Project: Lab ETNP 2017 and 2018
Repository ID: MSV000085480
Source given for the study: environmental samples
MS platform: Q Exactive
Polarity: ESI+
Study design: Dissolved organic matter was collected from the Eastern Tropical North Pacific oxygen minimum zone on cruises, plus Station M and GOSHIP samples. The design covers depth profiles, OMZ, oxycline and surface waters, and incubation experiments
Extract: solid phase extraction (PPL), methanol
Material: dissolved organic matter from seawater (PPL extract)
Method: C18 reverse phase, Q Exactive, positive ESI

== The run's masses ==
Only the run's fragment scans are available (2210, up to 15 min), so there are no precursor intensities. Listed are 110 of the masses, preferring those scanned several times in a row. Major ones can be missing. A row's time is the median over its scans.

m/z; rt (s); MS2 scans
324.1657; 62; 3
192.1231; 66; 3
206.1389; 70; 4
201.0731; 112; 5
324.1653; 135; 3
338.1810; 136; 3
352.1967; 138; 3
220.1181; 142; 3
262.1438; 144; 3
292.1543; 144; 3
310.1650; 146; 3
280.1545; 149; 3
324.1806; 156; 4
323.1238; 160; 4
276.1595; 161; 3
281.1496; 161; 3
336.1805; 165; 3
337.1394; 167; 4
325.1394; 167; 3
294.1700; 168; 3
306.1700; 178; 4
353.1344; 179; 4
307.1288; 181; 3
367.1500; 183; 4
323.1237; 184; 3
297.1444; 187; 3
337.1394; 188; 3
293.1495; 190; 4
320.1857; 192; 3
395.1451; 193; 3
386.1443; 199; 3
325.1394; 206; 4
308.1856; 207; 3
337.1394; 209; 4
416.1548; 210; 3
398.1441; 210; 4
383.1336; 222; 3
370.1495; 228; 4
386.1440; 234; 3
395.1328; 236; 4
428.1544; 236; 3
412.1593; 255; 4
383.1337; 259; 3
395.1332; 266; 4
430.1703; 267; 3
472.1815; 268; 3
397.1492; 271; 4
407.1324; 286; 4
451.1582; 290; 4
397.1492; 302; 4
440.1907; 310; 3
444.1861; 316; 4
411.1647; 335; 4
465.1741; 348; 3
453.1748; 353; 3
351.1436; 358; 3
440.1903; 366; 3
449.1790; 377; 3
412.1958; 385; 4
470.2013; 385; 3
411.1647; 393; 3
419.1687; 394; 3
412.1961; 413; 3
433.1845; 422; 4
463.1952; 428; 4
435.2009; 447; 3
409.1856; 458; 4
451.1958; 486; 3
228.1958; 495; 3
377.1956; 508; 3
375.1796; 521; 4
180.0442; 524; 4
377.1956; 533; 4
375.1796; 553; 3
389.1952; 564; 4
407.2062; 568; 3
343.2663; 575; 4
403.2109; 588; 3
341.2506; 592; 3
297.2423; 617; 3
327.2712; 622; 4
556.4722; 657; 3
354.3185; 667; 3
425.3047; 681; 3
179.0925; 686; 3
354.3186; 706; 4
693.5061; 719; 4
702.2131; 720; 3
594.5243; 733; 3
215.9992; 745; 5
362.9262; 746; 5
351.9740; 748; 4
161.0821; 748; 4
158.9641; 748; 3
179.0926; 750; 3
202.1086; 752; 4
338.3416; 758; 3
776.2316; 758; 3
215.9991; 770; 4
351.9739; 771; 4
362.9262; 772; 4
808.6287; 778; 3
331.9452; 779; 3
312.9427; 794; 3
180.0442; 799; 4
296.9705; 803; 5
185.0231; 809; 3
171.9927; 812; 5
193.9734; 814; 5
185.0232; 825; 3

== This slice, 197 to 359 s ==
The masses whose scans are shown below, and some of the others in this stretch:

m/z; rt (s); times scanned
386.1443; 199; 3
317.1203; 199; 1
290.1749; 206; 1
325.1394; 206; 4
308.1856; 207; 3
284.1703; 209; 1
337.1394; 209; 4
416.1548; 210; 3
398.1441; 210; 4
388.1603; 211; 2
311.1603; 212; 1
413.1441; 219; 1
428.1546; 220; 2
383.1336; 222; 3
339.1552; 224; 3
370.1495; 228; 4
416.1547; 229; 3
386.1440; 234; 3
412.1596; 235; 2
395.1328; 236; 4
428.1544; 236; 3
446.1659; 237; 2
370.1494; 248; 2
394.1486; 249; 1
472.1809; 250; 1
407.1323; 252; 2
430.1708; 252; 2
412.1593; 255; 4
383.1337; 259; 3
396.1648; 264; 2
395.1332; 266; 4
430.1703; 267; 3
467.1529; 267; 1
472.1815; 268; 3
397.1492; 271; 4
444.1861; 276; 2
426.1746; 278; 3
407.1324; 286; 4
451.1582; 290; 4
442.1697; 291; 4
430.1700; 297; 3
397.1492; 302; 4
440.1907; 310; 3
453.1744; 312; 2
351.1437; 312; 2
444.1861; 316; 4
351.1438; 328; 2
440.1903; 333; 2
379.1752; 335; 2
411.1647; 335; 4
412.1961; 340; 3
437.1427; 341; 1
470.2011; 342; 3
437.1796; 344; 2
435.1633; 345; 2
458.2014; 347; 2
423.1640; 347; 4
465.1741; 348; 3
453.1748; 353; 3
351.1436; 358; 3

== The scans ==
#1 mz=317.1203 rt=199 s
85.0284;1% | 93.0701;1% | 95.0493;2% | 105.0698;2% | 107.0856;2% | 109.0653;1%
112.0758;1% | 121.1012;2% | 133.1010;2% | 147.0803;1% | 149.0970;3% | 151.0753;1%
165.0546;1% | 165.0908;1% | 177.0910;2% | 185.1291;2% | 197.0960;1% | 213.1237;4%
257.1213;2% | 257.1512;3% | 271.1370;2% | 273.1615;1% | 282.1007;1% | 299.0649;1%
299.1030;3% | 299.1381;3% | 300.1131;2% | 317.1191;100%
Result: Tentative composition C12H22NaO8+. Another ion of the same compound would help confirm this.

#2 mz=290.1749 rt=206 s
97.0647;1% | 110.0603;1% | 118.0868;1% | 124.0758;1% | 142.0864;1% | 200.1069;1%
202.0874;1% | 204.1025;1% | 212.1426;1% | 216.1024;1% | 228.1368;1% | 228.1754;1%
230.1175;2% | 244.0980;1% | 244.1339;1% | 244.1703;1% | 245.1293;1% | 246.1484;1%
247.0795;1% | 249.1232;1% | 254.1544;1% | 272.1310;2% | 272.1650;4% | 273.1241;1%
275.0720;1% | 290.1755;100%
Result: Composition C17H24NO3+; not identified further.
Assigned peaks:
  97.0647 C6H9O+
  110.0603 C6H8NO+
  118.0868 C5H12NO2+
  124.0758 C7H10NO+
  142.0864 C7H12NO2+
  200.1069 C13H14NO+
  204.1025 C12H14NO2+
  212.1426 C15H18N+
  216.1024 C13H14NO2+
  228.1754 C16H22N+
  230.1175 C14H16NO2+
  244.1339 C15H18NO2+
  244.1703 C16H22NO+
  246.1484 C15H20NO2+
  254.1544 C17H20NO+
  272.1650 C17H22NO2+
  290.1755 C17H24NO3+ precursor

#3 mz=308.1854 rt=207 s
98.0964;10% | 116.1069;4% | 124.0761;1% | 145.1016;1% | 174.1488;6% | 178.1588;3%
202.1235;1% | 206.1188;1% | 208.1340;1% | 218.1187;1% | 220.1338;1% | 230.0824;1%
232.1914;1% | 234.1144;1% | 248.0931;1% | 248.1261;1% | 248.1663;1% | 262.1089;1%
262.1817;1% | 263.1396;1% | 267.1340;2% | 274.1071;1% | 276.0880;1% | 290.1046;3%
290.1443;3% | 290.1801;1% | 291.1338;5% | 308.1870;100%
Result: Composition C17H26NO4+; not identified further.
Assigned peaks:
  98.0964 C6H12N+
  116.1069 C6H14NO+
  124.0761 C7H10NO+
  145.1016 C11H13+
  174.1488 C9H20NO2+
  178.1588 C12H20N+
  202.1235 C13H16NO+
  208.1340 C12H18NO2+
  220.1338 C13H18NO2+
  308.1870 C17H26NO4+ precursor

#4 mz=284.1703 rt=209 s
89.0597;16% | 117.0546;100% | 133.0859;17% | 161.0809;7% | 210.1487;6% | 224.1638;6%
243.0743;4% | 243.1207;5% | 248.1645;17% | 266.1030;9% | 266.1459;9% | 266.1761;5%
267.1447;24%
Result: Likely formula C11H22O7 ([M+NH4]+, ion C11H26NO7+). Class: Carboxylic acids and derivatives.
Assigned peaks:
  89.0597 C4H9O2+
  117.0546 C5H9O3+
  133.0859 C6H13O3+
  267.1447 C11H23O7+

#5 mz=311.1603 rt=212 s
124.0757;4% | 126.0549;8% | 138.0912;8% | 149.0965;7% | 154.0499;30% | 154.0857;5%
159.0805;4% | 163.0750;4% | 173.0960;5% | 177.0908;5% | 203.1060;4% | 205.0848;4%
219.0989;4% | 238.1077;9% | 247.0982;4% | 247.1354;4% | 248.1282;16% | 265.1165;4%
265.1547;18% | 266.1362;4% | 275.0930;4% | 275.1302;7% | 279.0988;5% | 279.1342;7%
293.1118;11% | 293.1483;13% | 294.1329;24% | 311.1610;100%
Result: Composition C15H23N2O5+; not identified further.
Assigned peaks:
  124.0757 C7H10NO+
  126.0549 C6H8NO2+
  138.0912 C8H12NO+
  149.0965 C10H13O+
  154.0499 C7H8NO3+
  154.0857 C8H12NO2+
  159.0805 C11H11O+
  163.0750 C10H11O2+
  173.0960 C12H13O+
  177.0908 C11H13O2+
  203.1060 C13H15O2+
  238.1077 C12H16NO4+
  248.1282 C14H18NO3+
  265.1547 C14H21N2O3+
  279.1342 C14H19N2O4+
  294.1329 C15H20NO5+
  311.1610 C15H23N2O5+ precursor

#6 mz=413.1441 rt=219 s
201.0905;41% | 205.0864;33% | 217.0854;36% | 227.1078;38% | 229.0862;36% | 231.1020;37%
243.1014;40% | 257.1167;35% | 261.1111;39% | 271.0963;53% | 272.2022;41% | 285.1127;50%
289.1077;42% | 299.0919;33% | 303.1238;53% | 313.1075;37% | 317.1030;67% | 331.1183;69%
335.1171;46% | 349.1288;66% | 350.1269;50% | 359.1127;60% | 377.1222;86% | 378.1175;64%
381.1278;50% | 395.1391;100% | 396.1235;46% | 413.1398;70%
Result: Likely formula C19H24O10 ([M+H]+, ion C19H25O10+).
Assigned peaks:
  201.0905 C13H13O2+
  205.0864 C12H13O3+
  217.0854 C13H13O3+
  229.0862 C14H13O3+
  231.1020 C14H15O3+
  243.1014 C15H15O3+
  257.1167 C16H17O3+
  271.0963 C16H15O4+
  285.1127 C17H17O4+
  289.1077 C16H17O5+
  299.0919 C17H15O5+
  313.1075 C18H17O5+
  331.1183 C18H19O6+
  349.1288 C18H21O7+
  359.1127 C19H19O7+
  377.1222 C19H21O8+
  413.1398 C19H25O10+ precursor

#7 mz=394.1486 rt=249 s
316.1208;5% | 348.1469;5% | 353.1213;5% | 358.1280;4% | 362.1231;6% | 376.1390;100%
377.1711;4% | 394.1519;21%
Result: Tentative composition C19H24NO8+.
Assigned peaks:
  358.1280 C19H20NO6+
  362.1231 C18H20NO7+
  376.1390 C19H22NO7+
  394.1519 C19H24NO8+ precursor

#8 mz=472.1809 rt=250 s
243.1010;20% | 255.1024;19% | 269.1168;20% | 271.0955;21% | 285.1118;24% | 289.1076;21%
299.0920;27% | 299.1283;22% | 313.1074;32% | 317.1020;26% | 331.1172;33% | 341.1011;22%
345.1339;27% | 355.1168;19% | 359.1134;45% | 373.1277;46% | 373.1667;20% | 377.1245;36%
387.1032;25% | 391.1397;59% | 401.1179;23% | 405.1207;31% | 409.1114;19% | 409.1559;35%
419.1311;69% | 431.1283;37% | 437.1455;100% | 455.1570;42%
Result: Likely formula C21H26O11 ([M+NH4]+, ion C21H30NO11+).
Assigned peaks:
  243.1010 C15H15O3+
  255.1024 C16H15O3+
  289.1076 C16H17O5+
  299.1283 C18H19O4+
  313.1074 C18H17O5+
  331.1172 C18H19O6+
  341.1011 C19H17O6+
  345.1339 C19H21O6+
  355.1168 C20H19O6+
  359.1134 C19H19O7+
  373.1277 C20H21O7+
  391.1397 C20H23O8+
  437.1455 C21H25O10+

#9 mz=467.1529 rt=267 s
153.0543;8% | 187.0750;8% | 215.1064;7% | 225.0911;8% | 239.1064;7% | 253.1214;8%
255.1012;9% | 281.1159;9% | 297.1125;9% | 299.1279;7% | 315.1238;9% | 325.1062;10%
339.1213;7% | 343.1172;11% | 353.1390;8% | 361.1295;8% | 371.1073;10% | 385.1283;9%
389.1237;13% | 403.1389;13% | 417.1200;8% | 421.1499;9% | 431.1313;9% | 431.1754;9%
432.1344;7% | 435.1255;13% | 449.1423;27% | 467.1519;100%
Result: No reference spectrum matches. No confident formula. Neutral losses: H2O to 449.1423, HCl to 431.1754, 2 H2O to 431.1313. By mass alone: 153.0543 C8H9O3+.

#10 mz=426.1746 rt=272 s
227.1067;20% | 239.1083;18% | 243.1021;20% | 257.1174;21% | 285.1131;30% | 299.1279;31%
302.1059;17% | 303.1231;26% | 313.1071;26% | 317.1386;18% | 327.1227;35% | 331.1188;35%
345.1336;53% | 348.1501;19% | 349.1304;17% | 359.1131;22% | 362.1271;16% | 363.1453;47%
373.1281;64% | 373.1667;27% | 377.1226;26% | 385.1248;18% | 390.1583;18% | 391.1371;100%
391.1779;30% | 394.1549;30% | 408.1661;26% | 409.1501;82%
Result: Composition C20H28NO9+; not identified further.
Assigned peaks:
  227.1067 C15H15O2+
  243.1021 C15H15O3+
  257.1174 C16H17O3+
  285.1131 C17H17O4+
  299.1279 C18H19O4+
  303.1231 C17H19O5+
  313.1071 C18H17O5+
  317.1386 C18H21O5+
  327.1227 C19H19O5+
  345.1336 C19H21O6+
  359.1131 C19H19O7+
  373.1281 C20H21O7+
  377.1226 C19H21O8+
  408.1661 C20H26NO8+
  409.1501 C20H25O9+

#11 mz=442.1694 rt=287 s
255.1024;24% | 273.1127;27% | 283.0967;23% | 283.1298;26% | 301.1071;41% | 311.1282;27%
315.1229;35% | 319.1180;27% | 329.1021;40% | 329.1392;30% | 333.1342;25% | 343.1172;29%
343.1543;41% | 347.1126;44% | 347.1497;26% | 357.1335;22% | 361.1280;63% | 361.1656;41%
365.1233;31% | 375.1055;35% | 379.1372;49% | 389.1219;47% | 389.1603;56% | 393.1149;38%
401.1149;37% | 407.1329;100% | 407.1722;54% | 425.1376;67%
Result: Likely formula C20H24O10 ([M+NH4]+, ion C20H28NO10+).
Assigned peaks:
  273.1127 C16H17O4+
  283.0967 C17H15O4+
  301.1071 C17H17O5+
  311.1282 C19H19O4+
  315.1229 C18H19O5+
  319.1180 C17H19O6+
  329.1021 C18H17O6+
  329.1392 C19H21O5+
  333.1342 C18H21O6+
  343.1172 C19H19O6+
  347.1126 C18H19O7+
  347.1497 C19H23O6+
  361.1280 C19H21O7+
  365.1233 C18H21O8+
  389.1219 C20H21O8+
  407.1329 C20H23O9+

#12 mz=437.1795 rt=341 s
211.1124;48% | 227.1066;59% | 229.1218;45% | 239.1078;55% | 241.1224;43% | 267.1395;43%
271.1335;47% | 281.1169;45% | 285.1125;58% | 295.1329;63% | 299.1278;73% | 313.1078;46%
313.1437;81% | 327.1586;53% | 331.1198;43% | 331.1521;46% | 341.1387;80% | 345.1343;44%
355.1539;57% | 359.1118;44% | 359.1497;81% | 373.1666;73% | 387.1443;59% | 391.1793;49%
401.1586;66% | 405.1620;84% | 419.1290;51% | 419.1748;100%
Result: Likely formula C22H28O9 ([M+H]+, ion C22H29O9+). A better scan would help confirm this.
Assigned peaks:
  211.1124 C15H15O+
  227.1066 C15H15O2+
  229.1218 C15H17O2+
  241.1224 C16H17O2+
  271.1335 C17H19O3+
  285.1125 C17H17O4+
  295.1329 C19H19O3+
  299.1278 C18H19O4+
  313.1437 C19H21O4+
  327.1586 C20H23O4+
  341.1387 C20H21O5+
  345.1343 C19H21O6+
  355.1539 C21H23O5+
  359.1118 C19H19O7+
  359.1497 C20H23O6+
  387.1443 C21H23O7+
  401.1586 C22H25O7+

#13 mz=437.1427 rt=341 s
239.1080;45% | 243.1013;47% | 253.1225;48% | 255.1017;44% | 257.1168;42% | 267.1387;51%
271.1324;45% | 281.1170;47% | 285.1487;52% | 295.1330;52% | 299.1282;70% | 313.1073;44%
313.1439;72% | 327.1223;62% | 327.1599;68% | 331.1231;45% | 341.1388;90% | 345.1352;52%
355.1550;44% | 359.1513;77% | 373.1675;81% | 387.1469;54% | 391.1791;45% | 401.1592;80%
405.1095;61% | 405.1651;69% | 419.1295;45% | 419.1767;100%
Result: Tentative composition C21H25O10+. Possibly formed in the source.
Assigned peaks:
  243.1013 C15H15O3+
  253.1225 C17H17O2+
  255.1017 C16H15O3+
  257.1168 C16H17O3+
  267.1387 C18H19O2+
  271.1324 C17H19O3+
  281.1170 C18H17O3+
  285.1487 C18H21O3+
  295.1330 C19H19O3+
  299.1282 C18H19O4+
  313.1073 C18H17O5+
  313.1439 C19H21O4+
  327.1223 C19H19O5+
  341.1388 C20H21O5+

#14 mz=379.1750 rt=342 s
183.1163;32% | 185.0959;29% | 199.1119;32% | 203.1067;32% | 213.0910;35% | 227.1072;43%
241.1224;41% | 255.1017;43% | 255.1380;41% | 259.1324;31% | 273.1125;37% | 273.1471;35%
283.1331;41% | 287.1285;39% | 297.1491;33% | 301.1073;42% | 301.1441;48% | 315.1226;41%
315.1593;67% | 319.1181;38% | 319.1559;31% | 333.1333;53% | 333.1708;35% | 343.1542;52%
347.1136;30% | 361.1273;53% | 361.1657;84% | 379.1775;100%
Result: Likely formula C20H26O7 ([M+H]+, ion C20H27O7+).
Assigned peaks:
  183.1163 C14H15+
  185.0959 C13H13O+
  199.1119 C14H15O+
  203.1067 C13H15O2+
  213.0910 C14H13O2+
  227.1072 C15H15O2+
  241.1224 C16H17O2+
  255.1380 C17H19O2+
  259.1324 C16H19O3+
  273.1125 C16H17O4+
  283.1331 C18H19O3+
  287.1285 C17H19O4+
  297.1491 C19H21O3+
  301.1073 C17H17O5+
  301.1441 C18H21O4+
  315.1226 C18H19O5+
  315.1593 C19H23O4+
  319.1181 C17H19O6+
  333.1333 C18H21O6+
  343.1542 C20H23O5+
  379.1775 C20H27O7+ precursor

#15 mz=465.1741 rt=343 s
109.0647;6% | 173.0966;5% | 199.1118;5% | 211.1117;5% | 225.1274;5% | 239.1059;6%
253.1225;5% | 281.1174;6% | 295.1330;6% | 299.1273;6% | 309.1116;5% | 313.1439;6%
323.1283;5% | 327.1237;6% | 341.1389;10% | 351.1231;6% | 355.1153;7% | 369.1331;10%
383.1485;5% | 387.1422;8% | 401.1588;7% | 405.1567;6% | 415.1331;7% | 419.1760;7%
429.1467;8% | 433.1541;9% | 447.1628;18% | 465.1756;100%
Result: Likely formula C23H28O10 ([M+H]+, ion C23H29O10+). A better scan would help confirm this.
Assigned peaks:
  109.0647 C7H9O+
  173.0966 C12H13O+
  199.1118 C14H15O+
  211.1117 C15H15O+
  225.1274 C16H17O+
  239.1059 C16H15O2+
  253.1225 C17H17O2+
  281.1174 C18H17O3+
  295.1330 C19H19O3+
  299.1273 C18H19O4+
  313.1439 C19H21O4+
  323.1283 C20H19O4+
  327.1237 C19H19O5+
  341.1389 C20H21O5+
  351.1231 C21H19O5+
  369.1331 C21H21O6+
  383.1485 C22H23O6+
  401.1588 C22H25O7+
  465.1756 C23H29O10+ precursor

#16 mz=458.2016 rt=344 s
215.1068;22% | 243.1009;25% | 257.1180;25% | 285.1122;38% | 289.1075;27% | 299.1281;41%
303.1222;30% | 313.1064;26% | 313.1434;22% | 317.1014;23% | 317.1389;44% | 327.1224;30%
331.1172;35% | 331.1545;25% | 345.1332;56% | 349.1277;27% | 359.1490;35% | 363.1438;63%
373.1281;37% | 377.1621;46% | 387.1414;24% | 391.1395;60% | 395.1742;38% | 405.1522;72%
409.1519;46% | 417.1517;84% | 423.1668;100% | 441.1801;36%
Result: Likely formula C21H28O10 ([M+NH4]+, ion C21H32NO10+).

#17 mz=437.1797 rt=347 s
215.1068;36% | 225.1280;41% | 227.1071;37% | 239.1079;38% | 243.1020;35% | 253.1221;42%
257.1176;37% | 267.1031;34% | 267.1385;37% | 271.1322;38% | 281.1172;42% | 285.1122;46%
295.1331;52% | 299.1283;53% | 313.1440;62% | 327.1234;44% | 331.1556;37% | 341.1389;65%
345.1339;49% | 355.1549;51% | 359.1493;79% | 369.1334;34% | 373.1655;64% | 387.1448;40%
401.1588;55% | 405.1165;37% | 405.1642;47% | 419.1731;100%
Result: Likely formula C22H28O9 ([M+H]+, ion C22H29O9+).
Assigned peaks:
  215.1068 C14H15O2+
  225.1280 C16H17O+
  227.1071 C15H15O2+
  243.1020 C15H15O3+
  253.1221 C17H17O2+
  257.1176 C16H17O3+
  267.1385 C18H19O2+
  271.1322 C17H19O3+
  285.1122 C17H17O4+
  295.1331 C19H19O3+
  299.1283 C18H19O4+
  313.1440 C19H21O4+
  327.1234 C19H19O5+
  341.1389 C20H21O5+
  345.1339 C19H21O6+
  355.1549 C21H23O5+
  359.1493 C20H23O6+
  369.1334 C21H21O6+
  373.1655 C21H25O6+
  387.1448 C21H23O7+
  401.1588 C22H25O7+

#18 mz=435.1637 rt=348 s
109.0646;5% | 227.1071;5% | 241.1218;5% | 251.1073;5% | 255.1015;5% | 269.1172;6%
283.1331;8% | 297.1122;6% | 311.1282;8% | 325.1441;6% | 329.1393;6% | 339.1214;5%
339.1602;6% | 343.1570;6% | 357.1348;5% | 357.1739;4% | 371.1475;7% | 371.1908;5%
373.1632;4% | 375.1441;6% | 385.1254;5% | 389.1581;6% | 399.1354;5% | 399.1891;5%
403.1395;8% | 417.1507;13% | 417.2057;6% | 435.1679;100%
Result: Reads as metal adduct ion.

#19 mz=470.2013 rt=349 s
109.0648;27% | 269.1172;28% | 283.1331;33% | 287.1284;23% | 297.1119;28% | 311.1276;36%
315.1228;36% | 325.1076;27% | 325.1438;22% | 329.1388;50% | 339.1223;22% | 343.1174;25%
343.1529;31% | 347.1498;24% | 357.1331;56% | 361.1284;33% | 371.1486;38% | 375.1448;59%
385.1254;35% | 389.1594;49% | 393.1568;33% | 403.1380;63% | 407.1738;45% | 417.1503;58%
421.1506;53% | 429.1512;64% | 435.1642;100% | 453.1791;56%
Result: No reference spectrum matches. No confident formula. Neutral losses: H2O + NH3 to 435.1642. By mass alone: 109.0648 C7H9O+.

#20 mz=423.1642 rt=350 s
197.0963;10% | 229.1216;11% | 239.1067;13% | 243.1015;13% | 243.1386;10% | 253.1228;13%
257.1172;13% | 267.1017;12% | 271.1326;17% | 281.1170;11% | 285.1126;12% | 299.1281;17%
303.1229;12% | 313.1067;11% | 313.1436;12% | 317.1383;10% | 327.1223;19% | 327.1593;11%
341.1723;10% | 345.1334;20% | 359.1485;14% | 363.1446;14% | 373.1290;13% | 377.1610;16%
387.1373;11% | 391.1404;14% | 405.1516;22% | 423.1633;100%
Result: Likely formula C21H26O9 ([M+H]+, ion C21H27O9+).
Assigned peaks:
  197.0963 C14H13O+
  229.1216 C15H17O2+
  239.1067 C16H15O2+
  243.1015 C15H15O3+
  243.1386 C16H19O2+
  253.1228 C17H17O2+
  257.1172 C16H17O3+
  271.1326 C17H19O3+
  281.1170 C18H17O3+
  285.1126 C17H17O4+
  299.1281 C18H19O4+
  303.1229 C17H19O5+
  313.1067 C18H17O5+
  313.1436 C19H21O4+
  317.1383 C18H21O5+
  327.1223 C19H19O5+
  327.1593 C20H23O4+
  345.1334 C19H21O6+
  359.1485 C20H23O6+
  363.1446 C19H23O7+
  373.1290 C20H21O7+
  423.1633 C21H27O9+ precursor

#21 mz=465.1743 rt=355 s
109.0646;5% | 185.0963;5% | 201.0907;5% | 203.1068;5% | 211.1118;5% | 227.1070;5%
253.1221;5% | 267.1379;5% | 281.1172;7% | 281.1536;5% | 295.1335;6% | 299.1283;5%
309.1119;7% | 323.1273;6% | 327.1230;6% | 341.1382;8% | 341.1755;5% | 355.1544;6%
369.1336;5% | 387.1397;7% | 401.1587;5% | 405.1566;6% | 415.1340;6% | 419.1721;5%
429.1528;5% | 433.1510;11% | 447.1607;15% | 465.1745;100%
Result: Tentative composition C23H29O10+. A better scan would help confirm this.
Assigned peaks:
  109.0646 C7H9O+
  185.0963 C13H13O+
  201.0907 C13H13O2+
  203.1068 C13H15O2+
  211.1118 C15H15O+
  227.1070 C15H15O2+
  253.1221 C17H17O2+
  267.1379 C18H19O2+
  281.1172 C18H17O3+
  281.1536 C19H21O2+
  295.1335 C19H19O3+
  299.1283 C18H19O4+
  323.1273 C20H19O4+
  327.1230 C19H19O5+
  341.1382 C20H21O5+
  341.1755 C21H25O4+
  355.1544 C21H23O5+
  369.1336 C21H21O6+
  401.1587 C22H25O7+
  465.1745 C23H29O10+ precursor

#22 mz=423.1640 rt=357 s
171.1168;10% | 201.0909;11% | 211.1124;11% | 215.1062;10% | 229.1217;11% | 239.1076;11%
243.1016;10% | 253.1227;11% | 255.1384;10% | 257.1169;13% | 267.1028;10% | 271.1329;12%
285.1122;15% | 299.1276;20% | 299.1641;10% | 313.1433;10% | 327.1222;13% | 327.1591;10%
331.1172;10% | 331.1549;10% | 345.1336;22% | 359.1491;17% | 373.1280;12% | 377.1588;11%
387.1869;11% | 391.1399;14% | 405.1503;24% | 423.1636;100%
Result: Likely formula C21H26O9 ([M+H]+, ion C21H27O9+).
Assigned peaks:
  171.1168 C13H15+
  201.0909 C13H13O2+
  211.1124 C15H15O+
  215.1062 C14H15O2+
  229.1217 C15H17O2+
  239.1076 C16H15O2+
  243.1016 C15H15O3+
  253.1227 C17H17O2+
  255.1384 C17H19O2+
  257.1169 C16H17O3+
  271.1329 C17H19O3+
  285.1122 C17H17O4+
  299.1276 C18H19O4+
  299.1641 C19H23O3+
  313.1433 C19H21O4+
  327.1222 C19H19O5+
  327.1591 C20H23O4+
  331.1172 C18H19O6+
  331.1549 C19H23O5+
  345.1336 C19H21O6+
  359.1491 C20H23O6+
  373.1280 C20H21O7+
  377.1588 C20H25O7+
  391.1399 C20H23O8+
  423.1636 C21H27O9+ precursor

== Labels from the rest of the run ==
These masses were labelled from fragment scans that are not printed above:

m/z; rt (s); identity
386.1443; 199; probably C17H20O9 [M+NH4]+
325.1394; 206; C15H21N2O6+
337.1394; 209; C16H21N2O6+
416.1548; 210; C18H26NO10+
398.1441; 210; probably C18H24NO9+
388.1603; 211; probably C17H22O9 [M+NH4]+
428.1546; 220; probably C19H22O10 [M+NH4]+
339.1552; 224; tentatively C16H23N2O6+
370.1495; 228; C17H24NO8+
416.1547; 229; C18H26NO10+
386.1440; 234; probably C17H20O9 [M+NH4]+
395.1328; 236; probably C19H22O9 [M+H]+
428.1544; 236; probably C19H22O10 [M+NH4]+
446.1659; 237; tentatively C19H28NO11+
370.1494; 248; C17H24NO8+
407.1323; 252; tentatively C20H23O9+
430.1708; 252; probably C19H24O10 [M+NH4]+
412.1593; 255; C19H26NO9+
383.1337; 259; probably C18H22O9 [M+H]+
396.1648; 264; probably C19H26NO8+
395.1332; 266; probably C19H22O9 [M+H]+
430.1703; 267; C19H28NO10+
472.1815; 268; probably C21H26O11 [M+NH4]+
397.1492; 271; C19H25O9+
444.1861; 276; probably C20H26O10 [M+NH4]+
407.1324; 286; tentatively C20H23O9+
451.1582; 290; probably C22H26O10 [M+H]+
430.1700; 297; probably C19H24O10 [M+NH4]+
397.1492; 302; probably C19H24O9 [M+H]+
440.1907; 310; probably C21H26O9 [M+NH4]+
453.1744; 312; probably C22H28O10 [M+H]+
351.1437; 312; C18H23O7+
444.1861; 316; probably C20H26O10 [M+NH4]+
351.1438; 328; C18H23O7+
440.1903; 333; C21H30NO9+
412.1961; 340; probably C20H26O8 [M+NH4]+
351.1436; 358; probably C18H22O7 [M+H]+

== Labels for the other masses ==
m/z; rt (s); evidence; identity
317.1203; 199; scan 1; tentatively C12H22NaO8+
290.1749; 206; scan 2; C17H24NO3+
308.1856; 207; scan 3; C17H26NO4+
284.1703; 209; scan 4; probably C11H22O7 [M+NH4]+
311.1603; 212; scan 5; C15H23N2O5+
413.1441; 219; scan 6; probably C19H24O10 [M+H]+
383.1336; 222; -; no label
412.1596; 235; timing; probably [M+NH4]+ of the molecule that gives 395.1328 (C19H22O9)
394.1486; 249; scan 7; tentatively C19H24NO8+
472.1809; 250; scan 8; probably C21H26O11 [M+NH4]+
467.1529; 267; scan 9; no label
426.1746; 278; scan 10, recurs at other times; C20H28NO9+ (perhaps background, or a peak's tail)
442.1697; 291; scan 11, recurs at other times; probably C20H24O10 [M+NH4]+ (perhaps background, or a peak's tail)
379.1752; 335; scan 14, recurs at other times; probably C20H26O7 [M+H]+ (perhaps background, or a peak's tail)
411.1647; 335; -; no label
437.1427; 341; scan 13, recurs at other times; tentatively C21H25O10+ (perhaps background, or a peak's tail)
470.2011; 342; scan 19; no label
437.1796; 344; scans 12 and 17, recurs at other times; probably C22H28O9 [M+H]+ (perhaps background, or a peak's tail)
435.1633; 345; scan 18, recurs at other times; probably a metal adduct ion (perhaps background, or a peak's tail)
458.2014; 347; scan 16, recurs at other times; probably C21H28O10 [M+NH4]+ (perhaps background, or a peak's tail)
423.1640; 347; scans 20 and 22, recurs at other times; probably C21H26O9 [M+H]+ (perhaps background, or a peak's tail)
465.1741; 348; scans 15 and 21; probably C23H28O10 [M+H]+
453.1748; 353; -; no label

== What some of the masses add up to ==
- At 236 s, 2 masses probably come from one molecule, C19H22O9: 395.1328 [M+H]+ and 412.1596 [M+NH4]+.